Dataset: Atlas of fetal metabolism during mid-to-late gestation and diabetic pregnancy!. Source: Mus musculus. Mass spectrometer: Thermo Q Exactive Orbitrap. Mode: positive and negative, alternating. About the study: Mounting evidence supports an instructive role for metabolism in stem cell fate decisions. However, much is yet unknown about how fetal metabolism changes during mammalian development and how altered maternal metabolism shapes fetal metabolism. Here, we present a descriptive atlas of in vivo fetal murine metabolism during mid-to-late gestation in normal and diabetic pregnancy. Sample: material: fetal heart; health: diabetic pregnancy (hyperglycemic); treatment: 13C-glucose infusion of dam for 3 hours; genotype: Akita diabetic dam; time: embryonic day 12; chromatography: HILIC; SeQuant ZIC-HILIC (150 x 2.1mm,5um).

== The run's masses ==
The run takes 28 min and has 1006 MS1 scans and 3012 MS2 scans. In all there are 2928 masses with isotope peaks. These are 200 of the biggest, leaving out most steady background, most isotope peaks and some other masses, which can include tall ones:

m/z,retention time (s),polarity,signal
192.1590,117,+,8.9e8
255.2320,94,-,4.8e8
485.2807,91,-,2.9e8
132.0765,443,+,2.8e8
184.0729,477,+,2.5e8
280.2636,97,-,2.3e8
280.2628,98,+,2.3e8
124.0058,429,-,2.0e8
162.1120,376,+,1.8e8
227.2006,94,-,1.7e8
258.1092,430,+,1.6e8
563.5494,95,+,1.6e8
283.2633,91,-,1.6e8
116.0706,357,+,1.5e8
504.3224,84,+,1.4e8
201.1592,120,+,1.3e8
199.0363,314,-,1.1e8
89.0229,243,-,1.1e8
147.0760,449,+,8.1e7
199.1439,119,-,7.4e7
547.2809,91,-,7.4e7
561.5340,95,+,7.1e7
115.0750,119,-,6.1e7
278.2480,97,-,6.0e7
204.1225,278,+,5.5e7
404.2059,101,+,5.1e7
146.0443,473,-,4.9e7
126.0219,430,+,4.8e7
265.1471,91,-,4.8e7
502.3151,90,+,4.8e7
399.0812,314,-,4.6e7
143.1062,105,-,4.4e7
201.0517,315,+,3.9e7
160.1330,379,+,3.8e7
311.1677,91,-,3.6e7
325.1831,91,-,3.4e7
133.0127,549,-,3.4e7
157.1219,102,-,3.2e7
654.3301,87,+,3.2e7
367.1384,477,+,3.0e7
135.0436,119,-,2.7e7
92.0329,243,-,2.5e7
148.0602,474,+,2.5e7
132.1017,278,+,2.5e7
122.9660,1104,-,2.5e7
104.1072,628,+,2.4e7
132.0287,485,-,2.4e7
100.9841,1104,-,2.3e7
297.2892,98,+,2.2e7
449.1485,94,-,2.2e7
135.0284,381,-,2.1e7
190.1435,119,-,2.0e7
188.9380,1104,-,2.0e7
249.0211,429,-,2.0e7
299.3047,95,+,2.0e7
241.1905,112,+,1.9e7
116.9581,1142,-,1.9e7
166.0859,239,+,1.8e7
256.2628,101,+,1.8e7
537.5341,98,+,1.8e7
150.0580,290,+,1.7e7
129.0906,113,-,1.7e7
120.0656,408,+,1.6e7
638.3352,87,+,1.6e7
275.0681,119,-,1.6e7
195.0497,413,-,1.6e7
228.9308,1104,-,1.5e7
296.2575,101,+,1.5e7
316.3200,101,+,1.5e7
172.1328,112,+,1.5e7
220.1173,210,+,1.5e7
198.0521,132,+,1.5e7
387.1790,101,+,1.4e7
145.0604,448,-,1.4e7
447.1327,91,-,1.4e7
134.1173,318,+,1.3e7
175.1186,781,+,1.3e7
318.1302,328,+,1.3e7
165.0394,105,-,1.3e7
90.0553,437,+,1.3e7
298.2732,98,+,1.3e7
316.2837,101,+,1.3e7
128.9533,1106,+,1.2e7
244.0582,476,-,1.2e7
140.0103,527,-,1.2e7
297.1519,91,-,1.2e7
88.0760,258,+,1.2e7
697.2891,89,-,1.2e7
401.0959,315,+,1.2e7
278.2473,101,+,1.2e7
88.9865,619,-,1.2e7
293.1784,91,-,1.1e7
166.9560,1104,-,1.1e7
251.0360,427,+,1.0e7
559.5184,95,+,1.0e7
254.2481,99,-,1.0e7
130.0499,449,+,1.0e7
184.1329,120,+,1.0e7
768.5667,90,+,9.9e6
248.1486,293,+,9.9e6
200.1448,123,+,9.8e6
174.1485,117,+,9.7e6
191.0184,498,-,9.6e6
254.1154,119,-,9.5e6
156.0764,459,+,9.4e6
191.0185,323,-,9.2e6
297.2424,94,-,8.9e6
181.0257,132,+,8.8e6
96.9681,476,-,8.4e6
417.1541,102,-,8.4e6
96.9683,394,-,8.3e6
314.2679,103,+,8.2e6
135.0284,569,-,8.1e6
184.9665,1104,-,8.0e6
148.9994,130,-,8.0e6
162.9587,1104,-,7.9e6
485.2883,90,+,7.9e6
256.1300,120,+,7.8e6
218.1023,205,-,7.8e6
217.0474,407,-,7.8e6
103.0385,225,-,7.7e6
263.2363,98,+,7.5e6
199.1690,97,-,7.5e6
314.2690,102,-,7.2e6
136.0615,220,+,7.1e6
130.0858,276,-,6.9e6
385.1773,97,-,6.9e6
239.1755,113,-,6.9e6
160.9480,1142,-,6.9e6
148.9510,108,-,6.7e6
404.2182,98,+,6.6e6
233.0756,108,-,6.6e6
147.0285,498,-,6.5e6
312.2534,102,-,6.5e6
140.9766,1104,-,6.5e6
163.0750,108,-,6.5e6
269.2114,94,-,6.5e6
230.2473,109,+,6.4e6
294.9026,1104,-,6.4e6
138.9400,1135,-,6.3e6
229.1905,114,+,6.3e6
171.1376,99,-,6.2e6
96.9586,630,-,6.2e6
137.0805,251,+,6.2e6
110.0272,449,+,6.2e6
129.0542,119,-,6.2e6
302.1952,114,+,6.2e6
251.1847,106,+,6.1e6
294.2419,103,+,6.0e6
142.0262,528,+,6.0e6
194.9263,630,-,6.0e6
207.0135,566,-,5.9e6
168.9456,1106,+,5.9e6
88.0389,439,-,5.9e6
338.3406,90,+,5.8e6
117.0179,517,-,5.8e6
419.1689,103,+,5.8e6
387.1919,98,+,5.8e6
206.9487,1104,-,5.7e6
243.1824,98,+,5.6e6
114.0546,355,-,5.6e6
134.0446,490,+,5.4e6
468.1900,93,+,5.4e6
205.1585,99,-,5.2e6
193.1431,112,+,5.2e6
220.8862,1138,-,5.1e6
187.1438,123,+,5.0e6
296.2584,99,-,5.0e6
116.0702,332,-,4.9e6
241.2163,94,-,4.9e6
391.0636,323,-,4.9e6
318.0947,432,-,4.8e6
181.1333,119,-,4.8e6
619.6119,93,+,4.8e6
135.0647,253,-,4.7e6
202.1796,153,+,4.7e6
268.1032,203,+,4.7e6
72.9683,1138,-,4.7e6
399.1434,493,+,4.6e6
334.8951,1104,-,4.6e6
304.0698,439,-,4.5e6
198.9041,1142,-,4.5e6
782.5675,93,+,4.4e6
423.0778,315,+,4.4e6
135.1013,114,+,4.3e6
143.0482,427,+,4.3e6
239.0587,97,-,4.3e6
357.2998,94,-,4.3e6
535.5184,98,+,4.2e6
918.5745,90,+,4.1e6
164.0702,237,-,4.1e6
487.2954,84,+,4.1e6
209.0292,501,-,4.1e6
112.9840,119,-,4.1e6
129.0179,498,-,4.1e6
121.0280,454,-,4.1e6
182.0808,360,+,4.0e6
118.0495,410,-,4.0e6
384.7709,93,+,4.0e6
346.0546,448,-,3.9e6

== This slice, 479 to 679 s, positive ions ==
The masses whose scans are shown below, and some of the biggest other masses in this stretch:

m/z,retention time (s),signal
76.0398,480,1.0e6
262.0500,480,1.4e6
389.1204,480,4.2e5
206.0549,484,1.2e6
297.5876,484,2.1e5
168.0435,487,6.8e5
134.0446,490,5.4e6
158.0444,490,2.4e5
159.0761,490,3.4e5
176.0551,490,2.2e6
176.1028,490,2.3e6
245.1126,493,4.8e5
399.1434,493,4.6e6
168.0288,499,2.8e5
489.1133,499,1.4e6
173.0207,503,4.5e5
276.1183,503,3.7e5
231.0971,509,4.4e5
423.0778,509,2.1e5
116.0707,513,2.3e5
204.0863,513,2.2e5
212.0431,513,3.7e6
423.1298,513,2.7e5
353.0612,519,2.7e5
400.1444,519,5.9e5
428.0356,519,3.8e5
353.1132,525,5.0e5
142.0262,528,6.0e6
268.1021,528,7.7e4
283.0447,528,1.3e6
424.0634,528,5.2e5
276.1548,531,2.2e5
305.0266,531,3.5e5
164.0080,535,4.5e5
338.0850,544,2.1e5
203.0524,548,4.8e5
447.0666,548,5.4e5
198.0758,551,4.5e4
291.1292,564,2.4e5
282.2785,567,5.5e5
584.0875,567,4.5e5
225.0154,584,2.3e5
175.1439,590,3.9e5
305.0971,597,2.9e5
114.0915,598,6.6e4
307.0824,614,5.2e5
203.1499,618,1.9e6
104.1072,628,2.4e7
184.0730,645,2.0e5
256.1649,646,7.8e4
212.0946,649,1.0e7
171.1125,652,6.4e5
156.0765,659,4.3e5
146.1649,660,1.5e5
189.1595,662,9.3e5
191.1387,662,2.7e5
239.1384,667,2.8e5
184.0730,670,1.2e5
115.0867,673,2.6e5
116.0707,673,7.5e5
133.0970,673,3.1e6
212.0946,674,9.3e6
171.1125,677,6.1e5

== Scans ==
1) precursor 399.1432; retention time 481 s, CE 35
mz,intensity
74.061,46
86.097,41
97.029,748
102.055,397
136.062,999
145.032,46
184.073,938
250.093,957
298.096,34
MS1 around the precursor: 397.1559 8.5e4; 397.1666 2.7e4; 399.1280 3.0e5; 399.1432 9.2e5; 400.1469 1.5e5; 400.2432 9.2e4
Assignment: Formula C15H22N6O5S, ion [M+H]+. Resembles S-adenosyl-L-methionine (C[S+](CCC(N)C(=O)[O-])CC1OC(n2cnc3c(N)ncnc32)C(O)C1O) but not peak for peak; possibly an isomer.
Fragment ions: 74.061 C3H8NO+ | 97.029 C5H5O2+ | 102.055 C4H8NO2+ | 136.062 C5H6N5+ | 145.032 C6H9O2S+ | 250.093 C10H12N5O3+ | 298.096 C11H16N5O3S+

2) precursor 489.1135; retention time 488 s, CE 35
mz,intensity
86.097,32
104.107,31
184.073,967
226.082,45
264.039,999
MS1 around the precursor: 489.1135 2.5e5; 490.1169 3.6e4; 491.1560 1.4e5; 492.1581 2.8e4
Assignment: [M+H]+, C14H26N4O11P2, C[N+](C)(C)CCOP(=O)([O-])OP(=O)(O)OCC1OC(n2ccc(N)nc2=O)C(O)C1O, Citicoline [level 2].
Fragment ions: 86.097 C5H12N+ | 104.107 C5H14NO+ choline | 184.073 C5H15NO4P+ phosphocholine head group | 226.082 C9H12N3O4+ (*CC1OC(n2ccc(N)nc2=O)C(O)C1O)

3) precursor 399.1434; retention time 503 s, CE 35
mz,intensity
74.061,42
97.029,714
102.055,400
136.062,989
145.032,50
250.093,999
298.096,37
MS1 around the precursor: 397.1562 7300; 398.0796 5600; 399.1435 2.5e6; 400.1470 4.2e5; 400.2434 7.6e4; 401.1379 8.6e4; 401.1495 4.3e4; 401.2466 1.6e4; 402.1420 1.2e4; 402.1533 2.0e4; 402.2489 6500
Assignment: Putatively S-adenosyl-L-methionine (C15H22N6O5S, [M+H]+): C[S+](CCC(N)C(=O)[O-])CC1OC(n2cnc3c(N)ncnc32)C(O)C1O.
Fragment ions: 97.029 C5H5O2+ | 102.055 C4H8NO2+ | 136.062 C5H6N5+ protonated adenine | 250.093 C10H12N5O3+ (*CC1OC(n2cnc3c(N)ncnc32)C(O)C1O) | 298.096 C11H16N5O3S+

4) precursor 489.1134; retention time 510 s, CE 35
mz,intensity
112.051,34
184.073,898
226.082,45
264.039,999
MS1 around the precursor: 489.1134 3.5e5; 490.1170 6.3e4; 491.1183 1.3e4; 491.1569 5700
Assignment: Neutral formula C14H26N4O11P2 ([M+H]+); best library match Citicoline, SMILES C[N+](C)(C)CCOP(=O)([O-])OP(=O)(O)OCC1OC(n2ccc(N)nc2=O)C(O)C1O. Compound class: Nucleosides, nucleotides, and analogues / Pyrimidine nucleotides.
Fragment ions: 112.051 C4H6N3O+ (*n1ccc(N)nc1=O) | 184.073 C5H15NO4P+ phosphocholine head group | 226.082 C9H12N3O4+ (*CC1OC(n2ccc(N)nc2=O)C(O)C1O)

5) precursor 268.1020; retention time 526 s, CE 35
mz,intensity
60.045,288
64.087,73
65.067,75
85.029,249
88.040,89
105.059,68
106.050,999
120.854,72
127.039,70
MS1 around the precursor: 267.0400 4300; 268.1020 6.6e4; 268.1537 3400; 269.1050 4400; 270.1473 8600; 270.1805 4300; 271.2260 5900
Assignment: The ion is C9H18NO8+.
Fragment ions: 60.045 C2H6NO+ | 85.029 C4H5O2+ | 88.040 C3H6NO2+ | 106.050 C3H8NO3+ | 127.039 C6H7O3+

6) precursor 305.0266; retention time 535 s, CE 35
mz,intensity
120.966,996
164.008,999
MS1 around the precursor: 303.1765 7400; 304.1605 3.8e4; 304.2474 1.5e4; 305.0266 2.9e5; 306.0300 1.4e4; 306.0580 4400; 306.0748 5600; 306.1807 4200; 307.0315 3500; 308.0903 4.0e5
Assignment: Tentatively Ethanolamine phosphate, NCCOP(=O)(O)O (C2H8NO4P, [2M+Na]+). Likely class: Organic phosphoric acids and derivatives. This ion alone may not settle the call.
Fragment ions: 164.008 C2H8NNaO4P+

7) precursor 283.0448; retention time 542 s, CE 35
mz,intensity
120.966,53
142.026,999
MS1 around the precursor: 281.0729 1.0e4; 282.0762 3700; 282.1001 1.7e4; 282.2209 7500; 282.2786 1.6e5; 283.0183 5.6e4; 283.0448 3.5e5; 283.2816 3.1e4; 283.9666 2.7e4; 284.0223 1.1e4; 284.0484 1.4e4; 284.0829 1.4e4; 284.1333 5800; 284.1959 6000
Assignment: Appears at about the same time as scan 6, and together they fit one molecule, C2H8NO4P, as [2M+Na]+ there and [2M+H]+ here. That would make the ion C4H17N2O8P2+.
Fragment ions: 142.026 C2H9NO4P+

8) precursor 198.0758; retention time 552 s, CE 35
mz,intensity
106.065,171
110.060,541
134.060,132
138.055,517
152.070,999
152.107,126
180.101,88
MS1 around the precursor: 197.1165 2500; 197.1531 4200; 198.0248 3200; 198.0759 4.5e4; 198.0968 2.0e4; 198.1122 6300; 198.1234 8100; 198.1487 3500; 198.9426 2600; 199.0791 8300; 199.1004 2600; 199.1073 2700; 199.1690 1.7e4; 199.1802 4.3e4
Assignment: The ion is C9H12NO4+.
Fragment ions: 106.065 C7H8N+ loss of C2H4O4 | 110.060 C6H8NO+ loss of C3H4O3 | 134.060 C8H8NO+ loss of CH2O2 + H2O | 138.055 C7H8NO2+ loss of C2H4O2 | 152.070 C8H10NO2+ loss of CH2O2

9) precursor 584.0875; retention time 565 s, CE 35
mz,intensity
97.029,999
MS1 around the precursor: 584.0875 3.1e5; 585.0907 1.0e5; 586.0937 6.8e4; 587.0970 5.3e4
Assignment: [M+NH4]+, C15H24N2O17P2, O=c1ccn(C2OC(COP(=O)(O)OP(=O)(O)OC3OC(CO)C(O)C(O)C3O)C(O)C2O)c(=O)[nH]1, Uridine diphosphate glucose [level 2] Isomers are not excluded.
Fragment ions: 97.029 C5H5O2+

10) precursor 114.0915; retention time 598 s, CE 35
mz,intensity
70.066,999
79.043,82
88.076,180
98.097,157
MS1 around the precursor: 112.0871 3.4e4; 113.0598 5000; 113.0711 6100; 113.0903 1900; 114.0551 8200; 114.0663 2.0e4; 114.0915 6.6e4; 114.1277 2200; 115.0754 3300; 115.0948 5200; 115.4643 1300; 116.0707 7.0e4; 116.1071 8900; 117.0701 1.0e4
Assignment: The ion is C6H12NO+.
Chance of each structure for C6H11NO [M+H]+: 0.26 2,4,5-trimethyl-2,5-dihydro-1,3-oxazole, CC1=NC(C)OC1C | 0.74 other
Fragment ions: 70.066 C4H8N+ loss of C2H4O | 88.076 C4H10NO+ loss of C2H2

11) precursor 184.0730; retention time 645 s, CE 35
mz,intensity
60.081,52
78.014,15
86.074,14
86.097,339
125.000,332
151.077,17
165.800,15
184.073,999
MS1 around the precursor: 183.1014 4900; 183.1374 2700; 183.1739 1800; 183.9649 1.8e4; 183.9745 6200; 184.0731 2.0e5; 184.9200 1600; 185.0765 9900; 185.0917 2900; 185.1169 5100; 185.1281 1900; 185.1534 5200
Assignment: Phosphocholine, C[N+](C)(C)CCOP(=O)([O-])O; C5H15NO4P, [M]+. No standard was run.
Chance of each structure for C5H14NO4P [M]+: 0.95 Phosphocholine, C[N+](C)(C)CCOP(=O)([O-])O | 0.05 other
Fragment ions: 60.081 C3H10N+ protonated trimethylamine | 86.097 C5H12N+ loss of H3PO4 | 125.000 C2H6O4P+ loss of C3H9N | 184.073 C5H15NO4P+ precursor

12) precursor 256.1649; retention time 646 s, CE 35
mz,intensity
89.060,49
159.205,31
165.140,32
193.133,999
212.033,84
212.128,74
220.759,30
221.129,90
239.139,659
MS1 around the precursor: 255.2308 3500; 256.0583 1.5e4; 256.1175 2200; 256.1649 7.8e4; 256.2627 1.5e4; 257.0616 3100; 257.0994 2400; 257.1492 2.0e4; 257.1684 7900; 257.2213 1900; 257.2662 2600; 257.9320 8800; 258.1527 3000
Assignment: Ion C12H22N3O3+, likely [M+NH4]+ of C12H18N2O3; structure open.
Fragment ions: 193.133 C11H17N2O+ loss of CH5NO2 | 212.128 C11H18NO3+ loss of CH4N2 | 221.129 C12H17N2O2+ loss of H2O + NH3 | 239.139 C12H19N2O3+ loss of NH3

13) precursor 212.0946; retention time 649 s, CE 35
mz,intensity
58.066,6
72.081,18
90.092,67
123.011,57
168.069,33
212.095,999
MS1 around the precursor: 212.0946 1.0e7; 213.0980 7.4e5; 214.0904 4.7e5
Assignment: The ion is C7H18NO4S+. Likely class: Organic sulfonic acids and derivatives.
Fragment ions: 58.066 C3H8N+ | 72.081 C4H10N+ | 90.092 C4H12NO+ | 123.011 C3H7O3S+ loss of C4H11NO | 168.069 C5H14NO3S+ loss of C2H4O | 212.095 C7H18NO4S+ precursor

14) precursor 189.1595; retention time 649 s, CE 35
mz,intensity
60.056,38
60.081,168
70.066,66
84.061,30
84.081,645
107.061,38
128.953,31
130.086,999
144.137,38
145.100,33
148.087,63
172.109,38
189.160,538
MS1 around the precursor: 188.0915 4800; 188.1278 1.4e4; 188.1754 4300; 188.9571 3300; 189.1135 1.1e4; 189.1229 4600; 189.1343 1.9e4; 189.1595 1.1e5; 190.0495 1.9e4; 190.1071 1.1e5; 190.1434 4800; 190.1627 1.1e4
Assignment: The ion is C9H21N2O2+. Likely class: Carboxylic acids and derivatives.
Fragment ions: 60.081 C3H10N+ | 70.066 C4H8N+ | 84.081 C5H10N+ | 130.086 C6H12NO2+ loss of C3H9N | 189.160 C9H21N2O2+ precursor

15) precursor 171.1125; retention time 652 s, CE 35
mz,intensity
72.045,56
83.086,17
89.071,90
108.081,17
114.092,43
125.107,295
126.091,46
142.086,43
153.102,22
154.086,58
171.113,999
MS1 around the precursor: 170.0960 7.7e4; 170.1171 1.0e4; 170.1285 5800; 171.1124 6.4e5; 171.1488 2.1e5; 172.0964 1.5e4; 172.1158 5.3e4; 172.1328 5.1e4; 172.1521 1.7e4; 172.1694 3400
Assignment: The ion is C8H15N2O2+.
Chance of each structure for C8H14N2O2 [M+H]+: 0.10 1,5-diazecane-2,6-dione, O=C1CCCCNC(=O)CCN1 | 0.90 other
Fragment ions: 72.045 C3H6NO+ loss of C5H9NO | 83.086 C6H11+ loss of C2H4N2O2 | 89.071 C3H9N2O+ loss of C5H6O | 108.081 C7H10N+ loss of CH5NO2 | 114.092 C6H12NO+ loss of C2H3NO | 125.107 C7H13N2+ loss of CH2O2 | 126.091 C7H12NO+ loss of CH3NO | 142.086 C7H12NO2+ loss of CH3N | 153.102 C8H13N2O+ loss of H2O | 154.086 C8H12NO2+ loss of NH3 | 171.113 C8H15N2O2+ precursor

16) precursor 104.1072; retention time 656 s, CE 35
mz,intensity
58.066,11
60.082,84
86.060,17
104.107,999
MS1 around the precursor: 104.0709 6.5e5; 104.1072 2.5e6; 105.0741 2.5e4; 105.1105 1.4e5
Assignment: Choline, C[N+](C)(C)CCO; C5H14NO, [M]+. No standard was run. Likely class: Organonitrogen compounds.
Chance of each structure for C5H14NO [M]+: 0.92 Choline, C[N+](C)(C)CCO | 0.08 other
Fragment ions: 58.066 C3H8N+ dimethyliminium | 60.082 C3H10N+ protonated trimethylamine | 104.107 C5H14NO+ precursor

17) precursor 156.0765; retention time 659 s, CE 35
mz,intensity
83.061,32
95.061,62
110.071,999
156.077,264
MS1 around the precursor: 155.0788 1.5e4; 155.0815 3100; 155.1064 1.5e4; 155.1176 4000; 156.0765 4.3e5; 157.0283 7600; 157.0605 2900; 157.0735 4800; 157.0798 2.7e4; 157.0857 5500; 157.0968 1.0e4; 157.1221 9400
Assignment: histidine, NC(Cc1c[nH]cn1)C(=O)O; C6H9N3O2, [M+H]+. No standard was run. Likely class: Carboxylic acids and derivatives.
Chance of each structure for C6H9N3O2 [M+H]+: 0.91 histidine, NC(Cc1c[nH]cn1)C(=O)O | 0.09 other
Fragment ions: 95.061 C5H7N2+ loss of CH3NO2 | 110.071 C5H8N3+ histidine immonium | 156.077 C6H10N3O2+ precursor

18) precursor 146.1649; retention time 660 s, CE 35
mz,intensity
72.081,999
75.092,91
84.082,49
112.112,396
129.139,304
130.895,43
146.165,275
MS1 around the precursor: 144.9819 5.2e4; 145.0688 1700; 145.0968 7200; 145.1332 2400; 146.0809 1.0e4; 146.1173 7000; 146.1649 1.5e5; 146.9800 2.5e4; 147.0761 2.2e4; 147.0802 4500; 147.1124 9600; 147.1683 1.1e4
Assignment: spermidine, C7H19N3, [M+H]+, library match (level 2). SMILES C(N)CCNCCCCN.
Fragment ions: 72.081 C4H10N+ (*CCCCN) | 75.092 C3H11N2+ loss of C4H9N | 129.139 C7H17N2+ loss of NH3 | 146.165 C7H20N3+ precursor

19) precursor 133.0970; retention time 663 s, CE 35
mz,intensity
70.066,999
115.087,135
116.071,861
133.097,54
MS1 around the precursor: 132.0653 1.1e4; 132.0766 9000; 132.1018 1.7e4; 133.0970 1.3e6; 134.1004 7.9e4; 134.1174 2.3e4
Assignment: [M+H]+ of C5H12N2O2, probably Ornithine, NCCCC(N)C(=O)O. Likely class: Carboxylic acids and derivatives.
Chance of each structure for C5H12N2O2 [M+H]+: 0.83 Ornithine, NCCCC(N)C(=O)O | 0.17 other
Fragment ions: 70.066 C4H8N+ loss of CH5NO2 | 115.087 C5H11N2O+ loss of H2O | 116.071 C5H10NO2+ loss of NH3 | 133.097 C5H13N2O2+ precursor

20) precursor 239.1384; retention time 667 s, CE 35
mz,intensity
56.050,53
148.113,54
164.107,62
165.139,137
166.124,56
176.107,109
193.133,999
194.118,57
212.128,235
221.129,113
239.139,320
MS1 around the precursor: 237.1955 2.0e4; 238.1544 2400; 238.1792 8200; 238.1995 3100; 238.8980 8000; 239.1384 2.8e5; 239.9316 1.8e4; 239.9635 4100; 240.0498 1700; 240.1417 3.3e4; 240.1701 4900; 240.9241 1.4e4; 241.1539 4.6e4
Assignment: The ion is C12H19N2O3+. Likely class: Carboxylic acids and derivatives.
Chance of each structure for C12H18N2O3 [M+H]+: 0.04 O=C(O)C1C2CNCC(C2)C2CCCC(=O)N21 | 0.04 2-amino-6-(2-formyl-5-methylpyrrol-1-yl)hexanoic acid, Cc1ccc(C=O)n1CCCCC(N)C(=O)O (in silico) | 0.03 O=C(O)C1CC2(CN1)CC1(CCCC1)NC2=O | 0.89 other
Fragment ions: 56.050 C3H6N+ | 148.113 C10H14N+ loss of C2H5NO3 | 164.107 C10H14NO+ loss of C2H5NO2 | 165.139 C10H17N2+ loss of C2H2O3 | 166.124 C10H16NO+ loss of C2H3NO2 | 176.107 C11H14NO+ loss of CH5NO2 | 193.133 C11H17N2O+ loss of CH2O2 | 194.118 C11H16NO2+ loss of CH3NO | 212.128 C11H18NO3+ loss of HCN | 221.129 C12H17N2O2+ loss of H2O | 239.139 C12H19N2O3+ precursor

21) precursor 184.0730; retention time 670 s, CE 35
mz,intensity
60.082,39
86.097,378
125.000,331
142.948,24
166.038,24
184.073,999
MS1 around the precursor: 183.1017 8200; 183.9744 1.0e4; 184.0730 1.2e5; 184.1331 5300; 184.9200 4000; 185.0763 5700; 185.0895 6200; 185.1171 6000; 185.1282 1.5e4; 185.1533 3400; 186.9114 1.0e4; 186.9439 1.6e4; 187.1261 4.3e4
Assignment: The ion is C5H15NO4P+.
Fragment ions: 60.082 C3H10N+ | 86.097 C5H12N+ loss of H3PO4 | 125.000 C2H6O4P+ loss of C3H9N | 184.073 C5H15NO4P+ precursor

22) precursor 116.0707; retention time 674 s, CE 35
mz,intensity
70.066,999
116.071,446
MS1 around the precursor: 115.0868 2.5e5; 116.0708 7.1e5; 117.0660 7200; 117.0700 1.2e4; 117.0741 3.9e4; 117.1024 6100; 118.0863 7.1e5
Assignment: Elutes with scan 19, and the two masses fit one molecule, C5H12N2O2, as [M+H]+ there and [M+H-NH3]+ here. That would make the ion C5H10NO2+.
Chance of each structure for C5H9NO2 [M+H]+: 0.32 Proline, O=C(O)C1CCCN1 | 0.68 other
Fragment ions: 70.066 C4H8N+ loss of CH2O2 | 116.071 C5H10NO2+ precursor

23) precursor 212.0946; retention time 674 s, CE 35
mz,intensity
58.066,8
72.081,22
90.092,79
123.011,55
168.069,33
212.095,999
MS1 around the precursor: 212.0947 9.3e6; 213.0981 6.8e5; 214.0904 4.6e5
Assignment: The ion is C7H18NO4S+. Likely class: Organic sulfonic acids and derivatives.
Fragment ions: 58.066 C3H8N+ | 72.081 C4H10N+ | 90.092 C4H12NO+ | 123.011 C3H7O3S+ loss of C4H11NO | 168.069 C5H14NO3S+ loss of C2H4O | 212.095 C7H18NO4S+ precursor

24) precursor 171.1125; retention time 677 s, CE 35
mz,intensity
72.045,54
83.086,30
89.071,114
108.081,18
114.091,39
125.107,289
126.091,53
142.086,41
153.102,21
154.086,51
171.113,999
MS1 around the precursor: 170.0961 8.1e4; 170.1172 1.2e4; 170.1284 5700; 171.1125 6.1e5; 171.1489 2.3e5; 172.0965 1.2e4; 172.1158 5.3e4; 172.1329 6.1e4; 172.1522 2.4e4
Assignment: The ion is C8H15N2O2+.
Chance of each structure for C8H14N2O2 [M+H]+: 0.10 1,5-diazecane-2,6-dione, O=C1CCCCNC(=O)CCN1 | 0.90 other
Fragment ions: 72.045 C3H6NO+ loss of C5H9NO | 83.086 C6H11+ loss of C2H4N2O2 | 89.071 C3H9N2O+ loss of C5H6O | 108.081 C7H10N+ loss of CH5NO2 | 114.091 C6H12NO+ loss of C2H3NO | 125.107 C7H13N2+ loss of CH2O2 | 126.091 C7H12NO+ loss of CH3NO | 142.086 C7H12NO2+ loss of CH3N | 153.102 C8H13N2O+ loss of H2O | 154.086 C8H12NO2+ loss of NH3 | 171.113 C8H15N2O2+ precursor

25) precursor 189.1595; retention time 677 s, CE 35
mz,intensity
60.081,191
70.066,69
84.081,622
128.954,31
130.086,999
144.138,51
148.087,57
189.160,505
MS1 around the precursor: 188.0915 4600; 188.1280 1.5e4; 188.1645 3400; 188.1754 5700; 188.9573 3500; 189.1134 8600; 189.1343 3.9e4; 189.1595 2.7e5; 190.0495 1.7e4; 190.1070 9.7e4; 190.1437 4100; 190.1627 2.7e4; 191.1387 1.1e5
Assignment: The ion is C9H21N2O2+. Likely class: Carboxylic acids and derivatives.
Fragment ions: 60.081 C3H10N+ | 70.066 C4H8N+ | 84.081 C5H10N+ | 130.086 C6H12NO2+ loss of C3H9N | 144.138 C8H18NO+ loss of CH3NO | 189.160 C9H21N2O2+ precursor

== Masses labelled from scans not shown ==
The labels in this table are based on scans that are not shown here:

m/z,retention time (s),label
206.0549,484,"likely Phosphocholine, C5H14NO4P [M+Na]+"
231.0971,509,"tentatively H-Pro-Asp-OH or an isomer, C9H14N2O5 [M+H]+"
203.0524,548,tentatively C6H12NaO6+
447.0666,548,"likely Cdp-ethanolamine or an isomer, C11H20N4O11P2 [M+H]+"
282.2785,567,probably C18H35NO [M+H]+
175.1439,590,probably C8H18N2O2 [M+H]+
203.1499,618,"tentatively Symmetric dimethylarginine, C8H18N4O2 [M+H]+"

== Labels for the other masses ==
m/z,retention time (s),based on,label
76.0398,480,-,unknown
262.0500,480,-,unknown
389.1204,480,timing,probably [2M+Na]+ of the molecule that gives 206.0549 (likely Phosphocholine)
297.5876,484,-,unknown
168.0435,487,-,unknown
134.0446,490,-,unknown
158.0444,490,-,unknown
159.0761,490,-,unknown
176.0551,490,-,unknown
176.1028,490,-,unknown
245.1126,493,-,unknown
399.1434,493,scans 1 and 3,"putatively S-adenosyl-L-methionine, C15H22N6O5S [M+H]+"
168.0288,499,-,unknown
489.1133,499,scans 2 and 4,"putatively Citicoline, C14H26N4O11P2 [M+H]+"
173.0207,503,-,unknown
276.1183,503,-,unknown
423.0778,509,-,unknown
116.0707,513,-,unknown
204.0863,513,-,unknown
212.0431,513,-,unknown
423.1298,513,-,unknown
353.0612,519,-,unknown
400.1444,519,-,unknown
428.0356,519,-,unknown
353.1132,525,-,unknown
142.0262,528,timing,probably [M+H]+ of the molecule that gives 305.0266 (tentatively Ethanolamine phosphate)
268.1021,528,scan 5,C9H18NO8+
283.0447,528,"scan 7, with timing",probably [2M+H]+ of the molecule that gives 305.0266 (tentatively Ethanolamine phosphate)
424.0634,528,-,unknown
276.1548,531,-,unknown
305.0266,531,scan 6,"tentatively Ethanolamine phosphate, C2H8NO4P [2M+Na]+"
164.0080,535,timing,probably [M+Na]+ of the molecule that gives 305.0266 (tentatively Ethanolamine phosphate)
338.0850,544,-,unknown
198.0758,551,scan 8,C9H12NO4+
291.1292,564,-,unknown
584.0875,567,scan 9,"putatively Uridine diphosphate glucose or an isomer, C15H24N2O17P2 [M+NH4]+"
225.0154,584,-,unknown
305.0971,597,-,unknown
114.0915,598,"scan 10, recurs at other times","C6H12NO+ (perhaps background, or a peak's tail)"
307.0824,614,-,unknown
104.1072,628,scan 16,"Choline, C5H14NO [M]+"
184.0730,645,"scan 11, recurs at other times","Phosphocholine, C5H15NO4P [M]+ (perhaps background, or a peak's tail)"
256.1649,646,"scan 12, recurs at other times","probably C12H18N2O3 [M+NH4]+ (perhaps background, or a peak's tail)"
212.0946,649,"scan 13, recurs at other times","C7H18NO4S+ (perhaps background, or a peak's tail)"
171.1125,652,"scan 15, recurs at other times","C8H15N2O2+ (perhaps background, or a peak's tail)"
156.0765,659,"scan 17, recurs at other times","histidine, C6H9N3O2 [M+H]+ (perhaps background, or a peak's tail)"
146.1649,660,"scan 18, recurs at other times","putatively spermidine, C7H19N3 [M+H]+ (perhaps background, or a peak's tail)"
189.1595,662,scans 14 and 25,C9H21N2O2+
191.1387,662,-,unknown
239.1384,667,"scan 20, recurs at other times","C12H19N2O3+ (perhaps background, or a peak's tail)"
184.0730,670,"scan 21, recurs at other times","C5H15NO4P+ (perhaps background, or a peak's tail)"
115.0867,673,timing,probably [M+H-H2O]+ of the molecule that gives 133.0970 (likely Ornithine)
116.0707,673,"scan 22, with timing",probably [M+H-NH3]+ of the molecule that gives 133.0970 (likely Ornithine)
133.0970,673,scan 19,"likely Ornithine, C5H12N2O2 [M+H]+"
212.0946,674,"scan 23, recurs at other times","C7H18NO4S+ (perhaps background, or a peak's tail)"
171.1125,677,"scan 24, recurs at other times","C8H15N2O2+ (perhaps background, or a peak's tail)"

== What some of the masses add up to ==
- At 484 s, 2 masses probably come from one molecule, likely Phosphocholine (C5H14NO4P): 206.0549 [M+Na]+ and 389.1204 [2M+Na]+.
- At 531 s, 4 masses probably come from one molecule, tentatively Ethanolamine phosphate (C2H8NO4P): 305.0266 [2M+Na]+, 142.0262 [M+H]+, 164.0080 [M+Na]+ and 283.0447 [2M+H]+.
- At 673 s, 3 masses probably come from one molecule, likely Ornithine (C5H12N2O2): 133.0970 [M+H]+, 115.0867 [M+H-H2O]+ and 116.0707 [M+H-NH3]+.